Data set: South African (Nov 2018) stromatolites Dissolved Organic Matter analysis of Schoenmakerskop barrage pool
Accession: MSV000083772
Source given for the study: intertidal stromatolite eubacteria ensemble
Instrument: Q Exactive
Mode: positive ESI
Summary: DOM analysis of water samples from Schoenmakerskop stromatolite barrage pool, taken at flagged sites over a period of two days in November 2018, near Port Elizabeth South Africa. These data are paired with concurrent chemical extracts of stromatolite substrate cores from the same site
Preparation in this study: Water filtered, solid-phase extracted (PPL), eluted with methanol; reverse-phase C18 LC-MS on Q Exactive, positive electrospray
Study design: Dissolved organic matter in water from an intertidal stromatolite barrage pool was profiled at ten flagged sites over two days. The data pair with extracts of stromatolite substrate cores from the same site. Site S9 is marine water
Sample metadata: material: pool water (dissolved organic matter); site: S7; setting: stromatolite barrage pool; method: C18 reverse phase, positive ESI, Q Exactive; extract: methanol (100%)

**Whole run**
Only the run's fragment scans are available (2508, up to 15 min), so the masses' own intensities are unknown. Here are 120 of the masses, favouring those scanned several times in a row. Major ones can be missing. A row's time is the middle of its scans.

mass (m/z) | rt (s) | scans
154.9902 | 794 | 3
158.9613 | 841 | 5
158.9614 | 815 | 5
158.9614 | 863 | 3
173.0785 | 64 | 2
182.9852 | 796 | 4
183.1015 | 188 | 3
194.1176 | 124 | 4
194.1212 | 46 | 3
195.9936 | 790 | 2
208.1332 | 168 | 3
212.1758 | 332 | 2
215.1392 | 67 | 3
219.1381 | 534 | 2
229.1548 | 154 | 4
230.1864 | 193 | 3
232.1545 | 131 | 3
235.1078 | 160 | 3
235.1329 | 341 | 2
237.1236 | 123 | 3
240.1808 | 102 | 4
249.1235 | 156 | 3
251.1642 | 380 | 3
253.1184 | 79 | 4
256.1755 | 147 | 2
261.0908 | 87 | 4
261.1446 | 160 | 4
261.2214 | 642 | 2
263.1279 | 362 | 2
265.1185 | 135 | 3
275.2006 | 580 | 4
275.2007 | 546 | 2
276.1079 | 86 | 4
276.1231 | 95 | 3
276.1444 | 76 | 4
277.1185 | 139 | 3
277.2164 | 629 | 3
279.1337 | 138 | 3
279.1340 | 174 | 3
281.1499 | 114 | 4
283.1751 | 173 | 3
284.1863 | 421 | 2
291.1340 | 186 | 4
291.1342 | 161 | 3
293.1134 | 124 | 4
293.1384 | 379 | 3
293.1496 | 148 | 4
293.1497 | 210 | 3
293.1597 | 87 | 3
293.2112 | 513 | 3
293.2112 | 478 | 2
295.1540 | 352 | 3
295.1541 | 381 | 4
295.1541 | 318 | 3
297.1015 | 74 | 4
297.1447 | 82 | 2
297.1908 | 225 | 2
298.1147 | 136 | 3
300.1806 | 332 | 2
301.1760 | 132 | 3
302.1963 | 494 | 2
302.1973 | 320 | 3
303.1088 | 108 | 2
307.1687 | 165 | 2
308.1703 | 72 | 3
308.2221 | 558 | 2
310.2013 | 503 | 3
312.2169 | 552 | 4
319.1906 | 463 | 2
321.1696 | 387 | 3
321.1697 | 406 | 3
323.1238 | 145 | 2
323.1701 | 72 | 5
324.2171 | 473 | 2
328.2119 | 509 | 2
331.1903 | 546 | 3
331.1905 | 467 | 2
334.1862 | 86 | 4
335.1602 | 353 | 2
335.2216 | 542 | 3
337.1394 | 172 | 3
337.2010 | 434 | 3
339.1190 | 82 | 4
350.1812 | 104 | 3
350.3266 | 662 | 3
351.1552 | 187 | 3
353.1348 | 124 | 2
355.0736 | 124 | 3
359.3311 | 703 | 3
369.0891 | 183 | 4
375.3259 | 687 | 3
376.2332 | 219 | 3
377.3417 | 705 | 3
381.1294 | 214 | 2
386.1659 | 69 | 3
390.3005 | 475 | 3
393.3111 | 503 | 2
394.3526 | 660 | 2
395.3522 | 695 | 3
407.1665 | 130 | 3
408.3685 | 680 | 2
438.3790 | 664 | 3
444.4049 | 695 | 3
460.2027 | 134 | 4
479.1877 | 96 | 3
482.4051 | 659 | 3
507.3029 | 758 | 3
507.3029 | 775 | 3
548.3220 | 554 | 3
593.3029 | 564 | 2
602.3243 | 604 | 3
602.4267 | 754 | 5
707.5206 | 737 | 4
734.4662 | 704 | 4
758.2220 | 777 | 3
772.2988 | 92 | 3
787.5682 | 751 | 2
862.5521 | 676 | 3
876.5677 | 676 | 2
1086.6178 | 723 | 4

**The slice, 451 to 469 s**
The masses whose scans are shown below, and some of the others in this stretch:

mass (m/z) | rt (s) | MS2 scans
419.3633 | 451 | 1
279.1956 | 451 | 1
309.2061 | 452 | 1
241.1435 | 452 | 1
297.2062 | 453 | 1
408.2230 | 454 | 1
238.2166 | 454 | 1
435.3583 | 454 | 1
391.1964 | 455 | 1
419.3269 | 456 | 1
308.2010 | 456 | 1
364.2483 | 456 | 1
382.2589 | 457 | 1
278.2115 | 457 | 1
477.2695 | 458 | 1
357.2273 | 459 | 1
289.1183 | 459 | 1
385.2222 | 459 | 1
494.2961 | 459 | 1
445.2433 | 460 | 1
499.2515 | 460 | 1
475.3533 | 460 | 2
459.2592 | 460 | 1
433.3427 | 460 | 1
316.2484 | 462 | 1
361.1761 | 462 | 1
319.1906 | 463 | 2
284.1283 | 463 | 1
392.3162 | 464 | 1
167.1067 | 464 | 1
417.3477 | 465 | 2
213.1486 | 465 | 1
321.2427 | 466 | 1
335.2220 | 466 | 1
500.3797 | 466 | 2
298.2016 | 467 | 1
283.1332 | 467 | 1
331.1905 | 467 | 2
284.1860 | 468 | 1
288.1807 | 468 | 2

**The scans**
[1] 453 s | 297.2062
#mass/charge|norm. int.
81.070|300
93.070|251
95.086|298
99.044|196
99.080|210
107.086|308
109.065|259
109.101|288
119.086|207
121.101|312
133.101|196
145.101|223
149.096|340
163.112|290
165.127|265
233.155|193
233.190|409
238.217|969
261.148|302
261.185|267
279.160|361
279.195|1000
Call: The ion is C17H29O4+.
Assigned peaks: 81.070 = C6H9+ | 93.070 = C7H9+ | 95.086 = C7H11+ | 99.044 = C5H7O2+ | 99.080 = C6H11O+ | 107.086 = C8H11+ | 109.065 = C7H9O+ | 109.101 = C8H13+ | 119.086 = C9H11+ | 149.096 = C10H13O+ | 163.112 = C11H15O+ | 165.127 = C11H17O+ | 233.190 = C16H25O+ loss of CH2O2 + H2O | 261.185 = C17H25O2+ loss of 2 H2O | 279.195 = C17H27O3+ loss of H2O

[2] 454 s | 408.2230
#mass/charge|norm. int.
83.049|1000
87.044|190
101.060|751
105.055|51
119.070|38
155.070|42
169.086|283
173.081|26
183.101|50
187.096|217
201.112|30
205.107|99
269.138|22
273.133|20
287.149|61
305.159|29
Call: Ion C18H34NO9+, likely [M+NH4]+ of C18H30O9; structure open.
Assigned peaks: 83.049 = C5H7O+ | 87.044 = C4H7O2+ | 101.060 = C5H9O2+ | 105.055 = C4H9O3+ | 155.070 = C8H11O3+ | 169.086 = C9H13O3+ | 183.101 = C10H15O3+ | 187.096 = C9H15O4+ | 205.107 = C9H17O5+ | 287.149 = C14H23O6+

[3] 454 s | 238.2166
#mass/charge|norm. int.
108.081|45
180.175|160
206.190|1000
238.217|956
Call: The ion is C15H28NO+.
Assigned peaks: 108.081 = C7H10N+ | 180.175 = C12H22N+ loss of C3H6O | 206.190 = C14H24N+ loss of CH4O | 238.217 = C15H28NO+ precursor

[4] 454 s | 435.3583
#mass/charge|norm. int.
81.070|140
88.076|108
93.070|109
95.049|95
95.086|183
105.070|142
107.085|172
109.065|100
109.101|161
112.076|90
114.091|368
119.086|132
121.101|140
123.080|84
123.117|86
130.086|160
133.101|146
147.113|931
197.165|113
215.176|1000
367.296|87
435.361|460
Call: Ion formula probably C26H47N2O3+.
Assigned peaks: 81.070 = C6H9+ | 88.076 = C4H10NO+ | 93.070 = C7H9+ | 95.049 = C6H7O+ | 95.086 = C7H11+ | 105.070 = C8H9+ | 107.085 = C8H11+ | 109.065 = C7H9O+ | 109.101 = C8H13+ | 112.076 = C6H10NO+ | 114.091 = C6H12NO+ | 119.086 = C9H11+ | 123.117 = C9H15+ | 130.086 = C6H12NO2+ | 147.113 = C6H15N2O2+ | 197.165 = C11H21N2O+ | 215.176 = C11H23N2O2+ | 367.296 = C21H39N2O3+ loss of C5H8 | 435.361 = C26H47N2O3+ precursor

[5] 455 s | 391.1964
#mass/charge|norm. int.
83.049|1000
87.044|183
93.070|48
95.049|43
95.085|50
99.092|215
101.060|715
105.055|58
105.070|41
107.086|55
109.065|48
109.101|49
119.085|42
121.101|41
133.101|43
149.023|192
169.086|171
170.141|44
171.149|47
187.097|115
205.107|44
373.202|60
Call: Appears at about the same time as scan 2, and the two masses fit one molecule, C18H30O9, as [M+NH4]+ there and [M+H]+ here. The ion is then C18H31O9+.
Assigned peaks: 83.049 = C5H7O+ | 87.044 = C4H7O2+ | 93.070 = C7H9+ | 95.049 = C6H7O+ | 95.085 = C7H11+ | 101.060 = C5H9O2+ | 105.055 = C4H9O3+ | 105.070 = C8H9+ | 107.086 = C8H11+ | 109.065 = C7H9O+ | 109.101 = C8H13+ | 119.085 = C9H11+ | 149.023 = C8H5O3+ | 169.086 = C9H13O3+ | 187.097 = C9H15O4+ | 205.107 = C9H17O5+

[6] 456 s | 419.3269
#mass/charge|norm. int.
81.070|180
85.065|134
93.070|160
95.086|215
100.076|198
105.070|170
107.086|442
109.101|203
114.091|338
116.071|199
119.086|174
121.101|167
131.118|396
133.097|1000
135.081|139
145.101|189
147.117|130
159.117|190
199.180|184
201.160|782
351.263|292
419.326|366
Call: Ion C25H43N2O3+, likely [M+H]+ of C25H42N2O3; structure open.
Assigned peaks: 81.070 = C6H9+ | 85.065 = C5H9O+ | 93.070 = C7H9+ | 95.086 = C7H11+ | 100.076 = C5H10NO+ | 105.070 = C8H9+ | 107.086 = C8H11+ | 109.101 = C8H13+ | 114.091 = C6H12NO+ | 116.071 = C5H10NO2+ | 119.086 = C9H11+ | 131.118 = C6H15N2O+ | 147.117 = C11H15+ | 159.117 = C12H15+ | 199.180 = C11H23N2O+ | 201.160 = C10H21N2O2+ | 351.263 = C20H35N2O3+ loss of C5H8 | 419.326 = C25H43N2O3+ precursor

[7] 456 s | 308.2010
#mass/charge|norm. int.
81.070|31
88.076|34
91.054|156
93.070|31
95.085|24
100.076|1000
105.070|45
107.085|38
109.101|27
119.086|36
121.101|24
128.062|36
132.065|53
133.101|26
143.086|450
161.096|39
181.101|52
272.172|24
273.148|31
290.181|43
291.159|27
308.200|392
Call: The ion is C21H26NO+.
Possible structures for C21H27NO2 [M+H-H2O]+ (probability): CCC(=O)N(C)CC(C)C(O)(Cc1ccccc1)c1ccccc1: 4% | 3-methyl-4-morpholin-4-yl-1,2-diphenylbutan-2-ol, CC(CN1CCOCC1)C(O)(Cc1ccccc1)c1ccccc1: 3% | Norpropoxyphene, CCC(=O)OC(Cc1ccccc1)(c1ccccc1)C(C)CNC: 3% | other: 90%
Assigned peaks: 91.054 = C7H7+ | 100.076 = C5H10NO+ | 105.070 = C8H9+ | 143.086 = C11H11+ | 181.101 = C14H13+ | 308.200 = C21H26NO+ precursor

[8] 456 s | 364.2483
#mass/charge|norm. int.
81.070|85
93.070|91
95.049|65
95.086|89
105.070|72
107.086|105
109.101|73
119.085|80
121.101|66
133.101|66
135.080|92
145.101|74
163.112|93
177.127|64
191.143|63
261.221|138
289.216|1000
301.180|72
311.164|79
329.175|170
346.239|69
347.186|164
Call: The ion is C21H34NO4+. Class: Carboxylic acids and derivatives.
Assigned peaks: 81.070 = C6H9+ | 93.070 = C7H9+ | 95.049 = C6H7O+ | 95.086 = C7H11+ | 105.070 = C8H9+ | 107.086 = C8H11+ | 109.101 = C8H13+ | 119.085 = C9H11+ | 163.112 = C11H15O+ | 177.127 = C12H17O+ | 191.143 = C13H19O+ | 261.221 = C18H29O+ | 289.216 = C19H29O2+ loss of C2H5NO2 | 301.180 = C19H25O3+

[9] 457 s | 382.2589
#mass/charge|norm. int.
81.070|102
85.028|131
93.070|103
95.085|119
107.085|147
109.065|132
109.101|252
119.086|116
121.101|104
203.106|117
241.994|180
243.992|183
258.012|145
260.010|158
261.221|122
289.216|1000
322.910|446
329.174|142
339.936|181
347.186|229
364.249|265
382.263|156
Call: The ion is C21H36NO5+.
Assigned peaks: 81.070 = C6H9+ | 85.028 = C4H5O2+ | 93.070 = C7H9+ | 95.085 = C7H11+ | 107.085 = C8H11+ | 109.065 = C7H9O+ | 109.101 = C8H13+ | 119.086 = C9H11+ | 203.106 = C13H15O2+ | 261.221 = C18H29O+ | 289.216 = C19H29O2+ loss of C2H7NO3 | 364.249 = C21H34NO4+ loss of H2O | 382.263 = C21H36NO5+ precursor

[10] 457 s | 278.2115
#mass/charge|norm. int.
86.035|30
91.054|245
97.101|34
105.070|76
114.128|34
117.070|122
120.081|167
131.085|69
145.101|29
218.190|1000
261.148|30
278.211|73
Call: Ion C17H28NO2+, likely [M+H]+ of C17H27NO2; structure open.
Possible structures for C17H27NO2 [M+H]+ (probability): CCCCCCC(O)C(Cc1ccccc1)NC(C)=O (in silico): 12% | other: 88%
Assigned peaks: 91.054 = C7H7+ | 105.070 = C8H9+ | 117.070 = C9H9+ | 120.081 = C8H10N+ | 131.085 = C10H11+ | 218.190 = C15H24N+ loss of C2H4O2 | 278.211 = C17H28NO2+ precursor

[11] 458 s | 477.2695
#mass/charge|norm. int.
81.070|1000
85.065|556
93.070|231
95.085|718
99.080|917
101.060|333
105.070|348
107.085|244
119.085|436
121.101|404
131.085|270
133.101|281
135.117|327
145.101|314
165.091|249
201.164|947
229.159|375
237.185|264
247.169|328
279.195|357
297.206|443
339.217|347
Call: Ion C23H41O10+, likely [M+H]+ of C23H40O10; structure open.
Assigned peaks: 81.070 = C6H9+ | 85.065 = C5H9O+ | 93.070 = C7H9+ | 95.085 = C7H11+ | 99.080 = C6H11O+ | 101.060 = C5H9O2+ | 105.070 = C8H9+ | 107.085 = C8H11+ | 119.085 = C9H11+ | 131.085 = C10H11+ | 135.117 = C10H15+ | 165.091 = C10H13O2+ | 201.164 = C15H21+ | 229.159 = C16H21O+ | 237.185 = C15H25O2+ | 247.169 = C16H23O2+ | 279.195 = C17H27O3+ | 297.206 = C17H29O4+ | 339.217 = C19H31O5+

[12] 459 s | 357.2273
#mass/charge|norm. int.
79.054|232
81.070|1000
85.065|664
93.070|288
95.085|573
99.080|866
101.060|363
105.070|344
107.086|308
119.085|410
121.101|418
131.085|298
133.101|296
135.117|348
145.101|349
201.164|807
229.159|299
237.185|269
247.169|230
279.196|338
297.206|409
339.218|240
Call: The ion is C19H33O6+.
Assigned peaks: 79.054 = C6H7+ | 81.070 = C6H9+ | 85.065 = C5H9O+ | 93.070 = C7H9+ | 95.085 = C7H11+ | 99.080 = C6H11O+ | 101.060 = C5H9O2+ | 105.070 = C8H9+ | 107.086 = C8H11+ | 119.085 = C9H11+ | 131.085 = C10H11+ | 135.117 = C10H15+ | 229.159 = C16H21O+ | 237.185 = C15H25O2+ | 247.169 = C16H23O2+ | 279.196 = C17H27O3+ loss of C2H6O3 | 297.206 = C17H29O4+ loss of C2H4O2

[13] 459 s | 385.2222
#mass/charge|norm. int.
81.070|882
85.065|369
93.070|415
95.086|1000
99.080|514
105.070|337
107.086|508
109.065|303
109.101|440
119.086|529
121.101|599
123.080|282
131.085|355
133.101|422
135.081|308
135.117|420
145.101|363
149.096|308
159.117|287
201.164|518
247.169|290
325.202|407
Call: Ion C20H33O7+, likely [M+H]+ of C20H32O7; structure open.
Assigned peaks: 81.070 = C6H9+ | 85.065 = C5H9O+ | 93.070 = C7H9+ | 95.086 = C7H11+ | 99.080 = C6H11O+ | 105.070 = C8H9+ | 107.086 = C8H11+ | 109.065 = C7H9O+ | 109.101 = C8H13+ | 119.086 = C9H11+ | 131.085 = C10H11+ | 135.117 = C10H15+ | 149.096 = C10H13O+ | 159.117 = C12H15+ | 201.164 = C15H21+ | 247.169 = C16H23O2+

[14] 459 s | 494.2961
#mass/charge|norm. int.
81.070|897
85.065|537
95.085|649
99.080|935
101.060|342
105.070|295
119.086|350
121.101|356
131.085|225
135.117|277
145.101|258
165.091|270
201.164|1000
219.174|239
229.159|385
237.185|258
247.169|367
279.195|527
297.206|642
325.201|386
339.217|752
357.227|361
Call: Elutes with scan 11, and together they fit one molecule, C23H40O10, as [M+H]+ there and [M+NH4]+ here. That would make the ion C23H44NO10+.
Assigned peaks: 81.070 = C6H9+ | 85.065 = C5H9O+ | 95.085 = C7H11+ | 99.080 = C6H11O+ | 101.060 = C5H9O2+ | 105.070 = C8H9+ | 119.086 = C9H11+ | 131.085 = C10H11+ | 135.117 = C10H15+ | 165.091 = C10H13O2+ | 201.164 = C15H21+ | 219.174 = C15H23O+ | 229.159 = C16H21O+ | 237.185 = C15H25O2+ | 247.169 = C16H23O2+ | 297.206 = C17H29O4+ | 357.227 = C19H33O6+

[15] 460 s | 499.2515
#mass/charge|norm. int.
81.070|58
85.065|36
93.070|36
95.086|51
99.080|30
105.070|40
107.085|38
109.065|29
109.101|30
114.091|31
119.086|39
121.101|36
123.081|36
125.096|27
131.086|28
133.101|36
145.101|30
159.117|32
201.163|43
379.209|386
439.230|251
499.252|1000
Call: Appears at about the same time as scan 11, and the two masses fit one molecule, C23H40O10, as [M+H]+ there and [M+Na]+ here. The ion is then C23H40NaO10+.
Assigned peaks: 81.070 = C6H9+ | 85.065 = C5H9O+ | 93.070 = C7H9+ | 95.086 = C7H11+ | 99.080 = C6H11O+ | 105.070 = C8H9+ | 107.085 = C8H11+ | 109.065 = C7H9O+ | 109.101 = C8H13+ | 119.086 = C9H11+ | 125.096 = C8H13O+ | 131.086 = C10H11+ | 159.117 = C12H15+ | 201.163 = C15H21+ | 379.209 = C19H32NaO6+ | 439.230 = C21H36NaO8+ loss of C2H4O2 | 499.252 = C23H40NaO10+ precursor

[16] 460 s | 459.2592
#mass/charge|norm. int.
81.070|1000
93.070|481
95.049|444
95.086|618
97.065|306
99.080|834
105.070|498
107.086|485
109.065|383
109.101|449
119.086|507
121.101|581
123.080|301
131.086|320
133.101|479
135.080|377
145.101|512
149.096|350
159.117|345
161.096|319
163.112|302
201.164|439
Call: Ion formula probably C23H39O9+.
Assigned peaks: 81.070 = C6H9+ | 93.070 = C7H9+ | 95.049 = C6H7O+ | 95.086 = C7H11+ | 97.065 = C6H9O+ | 99.080 = C6H11O+ | 105.070 = C8H9+ | 107.086 = C8H11+ | 109.065 = C7H9O+ | 109.101 = C8H13+ | 119.086 = C9H11+ | 131.086 = C10H11+ | 149.096 = C10H13O+ | 159.117 = C12H15+ | 161.096 = C11H13O+ | 163.112 = C11H15O+ | 201.164 = C15H21+

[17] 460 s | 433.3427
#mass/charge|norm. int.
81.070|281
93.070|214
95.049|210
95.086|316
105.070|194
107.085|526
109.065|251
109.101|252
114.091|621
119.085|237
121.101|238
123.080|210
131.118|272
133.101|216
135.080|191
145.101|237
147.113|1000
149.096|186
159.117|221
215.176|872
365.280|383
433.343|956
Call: The ion is C26H45N2O3+. Another ion of the same compound would help confirm this.
Assigned peaks: 81.070 = C6H9+ | 93.070 = C7H9+ | 95.049 = C6H7O+ | 95.086 = C7H11+ | 105.070 = C8H9+ | 107.085 = C8H11+ | 109.065 = C7H9O+ | 109.101 = C8H13+ | 114.091 = C6H12NO+ | 119.085 = C9H11+ | 131.118 = C6H15N2O+ | 147.113 = C6H15N2O2+ | 149.096 = C10H13O+ | 159.117 = C12H15+ | 215.176 = C11H23N2O2+ | 365.280 = C21H37N2O3+ loss of C5H8 | 433.343 = C26H45N2O3+ precursor

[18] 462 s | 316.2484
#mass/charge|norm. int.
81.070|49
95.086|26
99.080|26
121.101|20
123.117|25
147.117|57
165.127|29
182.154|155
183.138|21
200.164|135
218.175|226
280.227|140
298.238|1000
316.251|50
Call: The ion is C17H34NO4+.
Assigned peaks: 81.070 = C6H9+ | 147.117 = C11H15+ | 182.154 = C11H20NO+ | 200.164 = C11H22NO2+ | 218.175 = C11H24NO3+ loss of C6H10O | 280.227 = C17H30NO2+ loss of 2 H2O | 298.238 = C17H32NO3+ loss of H2O | 316.251 = C17H34NO4+ precursor

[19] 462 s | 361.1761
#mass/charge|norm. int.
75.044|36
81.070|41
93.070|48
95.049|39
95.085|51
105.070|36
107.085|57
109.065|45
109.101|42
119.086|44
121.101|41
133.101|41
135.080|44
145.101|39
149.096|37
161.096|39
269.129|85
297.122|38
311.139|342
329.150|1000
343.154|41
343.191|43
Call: Ion C19H25N2O5+, likely [M+H]+ of C19H24N2O5; structure open.
Assigned peaks: 81.070 = C6H9+ | 93.070 = C7H9+ | 95.085 = C7H11+ | 107.085 = C8H11+ | 109.065 = C7H9O+ | 109.101 = C8H13+ | 119.086 = C9H11+ | 269.129 = C16H17N2O2+ loss of C3H8O3 | 311.139 = C18H19N2O3+ | 329.150 = C18H21N2O4+ loss of CH4O

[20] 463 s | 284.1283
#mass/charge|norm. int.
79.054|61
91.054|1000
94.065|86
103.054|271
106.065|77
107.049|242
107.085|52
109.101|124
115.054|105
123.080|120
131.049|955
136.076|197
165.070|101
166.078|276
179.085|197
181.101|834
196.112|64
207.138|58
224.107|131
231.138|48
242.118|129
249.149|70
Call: Ion C17H18NO3+, likely [M+H]+ of C17H17NO3; structure open.
Assigned peaks: 79.054 = C6H7+ | 91.054 = C7H7+ | 94.065 = C6H8N+ | 103.054 = C8H7+ | 106.065 = C7H8N+ | 107.049 = C7H7O+ | 107.085 = C8H11+ | 109.101 = C8H13+ | 115.054 = C9H7+ | 131.049 = C9H7O+ | 136.076 = C8H10NO+ | 165.070 = C13H9+ | 166.078 = C13H10+• | 179.085 = C14H11+ | 181.101 = C14H13+ | 196.112 = C14H14N+ loss of C3H4O3 | 224.107 = C15H14NO+ loss of C2H4O2 | 242.118 = C15H16NO2+ loss of C2H2O

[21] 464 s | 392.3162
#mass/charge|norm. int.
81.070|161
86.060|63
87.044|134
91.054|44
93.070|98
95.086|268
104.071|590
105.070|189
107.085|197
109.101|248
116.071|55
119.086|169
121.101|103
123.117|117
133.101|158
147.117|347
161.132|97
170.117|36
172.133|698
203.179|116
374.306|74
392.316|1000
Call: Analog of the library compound (CC(NCCCC(=O)O)C1CCC2C3CCC4CC(O)CCC4(C)C3CCC12C); mass difference -14.0157, -CH2. That gives C24H41NO3 ([M+H]+). The scaffold is a hypothesis.
Assigned peaks: 81.070 = C6H9+ | 86.060 = C4H8NO+ | 87.044 = C4H7O2+ | 91.054 = C7H7+ | 93.070 = C7H9+ | 95.086 = C7H11+ | 104.071 = C4H10NO2+ | 105.070 = C8H9+ | 107.085 = C8H11+ | 109.101 = C8H13+ | 119.086 = C9H11+ | 123.117 = C9H15+ | 147.117 = C11H15+ | 161.132 = C12H17+ | 203.179 = C15H23+ | 392.316 = C24H42NO3+ precursor

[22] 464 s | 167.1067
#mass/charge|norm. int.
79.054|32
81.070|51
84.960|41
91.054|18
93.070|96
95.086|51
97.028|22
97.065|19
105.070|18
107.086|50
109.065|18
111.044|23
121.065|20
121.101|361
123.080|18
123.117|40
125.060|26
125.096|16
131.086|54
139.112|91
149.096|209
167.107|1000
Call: The ion is C10H15O2+.
Assigned peaks: 79.054 = C6H7+ loss of C4H8O2 | 81.070 = C6H9+ loss of C4H6O2 | 91.054 = C7H7+ loss of C3H8O2 | 93.070 = C7H9+ loss of C3H6O2 | 95.086 = C7H11+ loss of C3H4O2 | 97.028 = C5H5O2+ loss of C5H10 | 97.065 = C6H9O+ loss of C4H6O | 105.070 = C8H9+ loss of C2H6O2 | 107.086 = C8H11+ loss of C2H4O2 | 109.065 = C7H9O+ loss of C3H6O | 111.044 = C6H7O2+ loss of C4H8 | 121.065 = C8H9O+ loss of C2H6O | 123.117 = C9H15+ loss of CO2 | 125.060 = C7H9O2+ loss of C3H6 | 125.096 = C8H13O+ loss of C2H2O | 131.086 = C10H11+ loss of 2 H2O | 139.112 = C9H15O+ loss of CO | 149.096 = C10H13O+ loss of H2O | 167.107 = C10H15O2+ precursor

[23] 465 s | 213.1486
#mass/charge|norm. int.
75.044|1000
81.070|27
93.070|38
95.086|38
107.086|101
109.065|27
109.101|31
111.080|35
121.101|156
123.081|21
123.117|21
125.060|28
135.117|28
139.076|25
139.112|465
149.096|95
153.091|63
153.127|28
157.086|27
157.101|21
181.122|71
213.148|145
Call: The ion is C12H21O3+.
Assigned peaks: 75.044 = C3H7O2+ | 107.086 = C8H11+ | 139.112 = C9H15O+ loss of C3H6O2 | 149.096 = C10H13O+ | 153.091 = C9H13O2+ loss of C3H8O | 181.122 = C11H17O2+ loss of CH4O | 213.148 = C12H21O3+ precursor

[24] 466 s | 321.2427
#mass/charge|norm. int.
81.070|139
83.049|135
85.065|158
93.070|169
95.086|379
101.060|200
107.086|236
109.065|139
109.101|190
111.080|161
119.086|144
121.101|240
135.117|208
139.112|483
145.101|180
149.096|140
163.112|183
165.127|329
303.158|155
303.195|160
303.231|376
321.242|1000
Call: Ion C20H33O3+, likely [M+H]+ of C20H32O3; structure open.
Possible structures for C20H32O3 [M+H]+ (probability): CC1=C(CCC(C)CC(=O)O)C2(C)CCCC(C)(C)C2C(=O)C1: 6% | other: 94%
Assigned peaks: 81.070 = C6H9+ | 83.049 = C5H7O+ | 85.065 = C5H9O+ | 93.070 = C7H9+ | 95.086 = C7H11+ | 101.060 = C5H9O2+ | 107.086 = C8H11+ | 109.065 = C7H9O+ | 109.101 = C8H13+ | 111.080 = C7H11O+ | 119.086 = C9H11+ | 135.117 = C10H15+ | 139.112 = C9H15O+ | 149.096 = C10H13O+ | 163.112 = C11H15O+ | 165.127 = C11H17O+ | 303.231 = C20H31O2+ loss of H2O | 321.242 = C20H33O3+ precursor

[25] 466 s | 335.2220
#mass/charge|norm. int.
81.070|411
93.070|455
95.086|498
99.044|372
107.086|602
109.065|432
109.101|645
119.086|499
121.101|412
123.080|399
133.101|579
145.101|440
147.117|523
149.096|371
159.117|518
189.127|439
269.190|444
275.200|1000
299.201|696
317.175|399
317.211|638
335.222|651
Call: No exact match. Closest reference: Dihydroartemisinin, CC1CCC2C(C)C(O)OC3OC4(C)CCC1C32OO4 ([M+H-H2O]+ 267.1591), shifted by +68.0626 (+C5H8). Ion formula C20H31O4+. The scaffold is a hypothesis.
Assigned peaks: 81.070 = C6H9+ | 93.070 = C7H9+ | 95.086 = C7H11+ | 107.086 = C8H11+ | 109.065 = C7H9O+ | 119.086 = C9H11+ | 147.117 = C11H15+ | 149.096 = C10H13O+ | 159.117 = C12H15+ | 189.127 = C13H17O+ | 275.200 = C18H27O2+ loss of C2H4O2 | 299.201 = C20H27O2+ loss of 2 H2O | 317.211 = C20H29O3+ loss of H2O | 335.222 = C20H31O4+ precursor

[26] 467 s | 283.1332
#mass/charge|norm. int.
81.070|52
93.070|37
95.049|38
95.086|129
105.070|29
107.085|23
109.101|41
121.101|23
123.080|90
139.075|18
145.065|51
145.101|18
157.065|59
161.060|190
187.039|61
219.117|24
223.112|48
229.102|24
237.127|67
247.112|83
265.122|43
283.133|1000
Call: The ion is C18H19O3+.
Assigned peaks: 81.070 = C6H9+ | 93.070 = C7H9+ | 95.049 = C6H7O+ | 95.086 = C7H11+ | 105.070 = C8H9+ | 107.085 = C8H11+ | 109.101 = C8H13+ | 139.075 = C8H11O2+ | 145.065 = C10H9O+ | 157.065 = C11H9O+ | 161.060 = C10H9O2+ | 187.039 = C11H7O3+ loss of C7H12 | 219.117 = C17H15+ loss of CH2O2 + H2O | 223.112 = C16H15O+ loss of C2H4O2 | 229.102 = C18H13+ loss of 3 H2O | 237.127 = C17H17O+ loss of CH2O2 | 247.112 = C18H15O+ loss of 2 H2O | 265.122 = C18H17O2+ loss of H2O | 283.133 = C18H19O3+ precursor

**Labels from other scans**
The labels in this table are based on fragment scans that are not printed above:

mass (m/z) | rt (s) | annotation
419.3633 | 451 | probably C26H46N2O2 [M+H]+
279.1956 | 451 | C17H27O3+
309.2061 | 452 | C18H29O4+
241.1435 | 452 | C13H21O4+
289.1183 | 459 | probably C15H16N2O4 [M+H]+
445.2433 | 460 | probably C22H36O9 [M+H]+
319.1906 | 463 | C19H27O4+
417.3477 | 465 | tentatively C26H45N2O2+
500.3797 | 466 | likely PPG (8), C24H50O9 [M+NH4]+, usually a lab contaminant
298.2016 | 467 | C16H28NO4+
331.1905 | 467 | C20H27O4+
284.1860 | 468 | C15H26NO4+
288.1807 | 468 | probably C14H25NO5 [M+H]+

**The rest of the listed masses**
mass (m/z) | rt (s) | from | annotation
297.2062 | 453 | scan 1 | C17H29O4+
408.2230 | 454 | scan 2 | probably C18H30O9 [M+NH4]+
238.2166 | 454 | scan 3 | C15H28NO+
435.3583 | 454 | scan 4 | tentatively C26H47N2O3+
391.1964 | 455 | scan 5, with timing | probably [M+H]+ of the molecule that gives 408.2230 (C18H30O9)
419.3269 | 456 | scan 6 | probably C25H42N2O3 [M+H]+
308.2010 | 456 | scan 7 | C21H26NO+
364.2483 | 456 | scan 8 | C21H34NO4+
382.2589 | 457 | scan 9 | C21H36NO5+
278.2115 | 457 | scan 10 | probably C17H27NO2 [M+H]+
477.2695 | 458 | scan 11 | probably C23H40O10 [M+H]+
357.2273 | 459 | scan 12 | C19H33O6+
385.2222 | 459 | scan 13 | probably C20H32O7 [M+H]+
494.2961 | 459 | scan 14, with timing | probably [M+NH4]+ of the molecule that gives 477.2695 (C23H40O10)
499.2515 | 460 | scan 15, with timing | probably [M+Na]+ of the molecule that gives 477.2695 (C23H40O10)
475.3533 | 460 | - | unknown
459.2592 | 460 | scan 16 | tentatively C23H39O9+
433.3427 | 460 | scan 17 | probably C26H45N2O3+
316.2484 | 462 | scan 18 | C17H34NO4+
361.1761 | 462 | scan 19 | probably C19H24N2O5 [M+H]+
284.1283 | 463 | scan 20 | probably C17H17NO3 [M+H]+
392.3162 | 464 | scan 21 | probably C24H41NO3 [M+H]+
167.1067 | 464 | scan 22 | C10H15O2+
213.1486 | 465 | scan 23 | C12H21O3+
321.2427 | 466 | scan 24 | probably C20H32O3 [M+H]+
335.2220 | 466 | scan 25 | C20H31O4+
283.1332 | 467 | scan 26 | C18H19O3+

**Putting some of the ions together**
- At 454 s, 2 masses probably come from one molecule, C18H30O9: 408.2230 [M+NH4]+ and 391.1964 [M+H]+.
- At 458 s, 3 masses probably come from one molecule, C23H40O10: 477.2695 [M+H]+, 499.2515 [M+Na]+ and 494.2961 [M+NH4]+.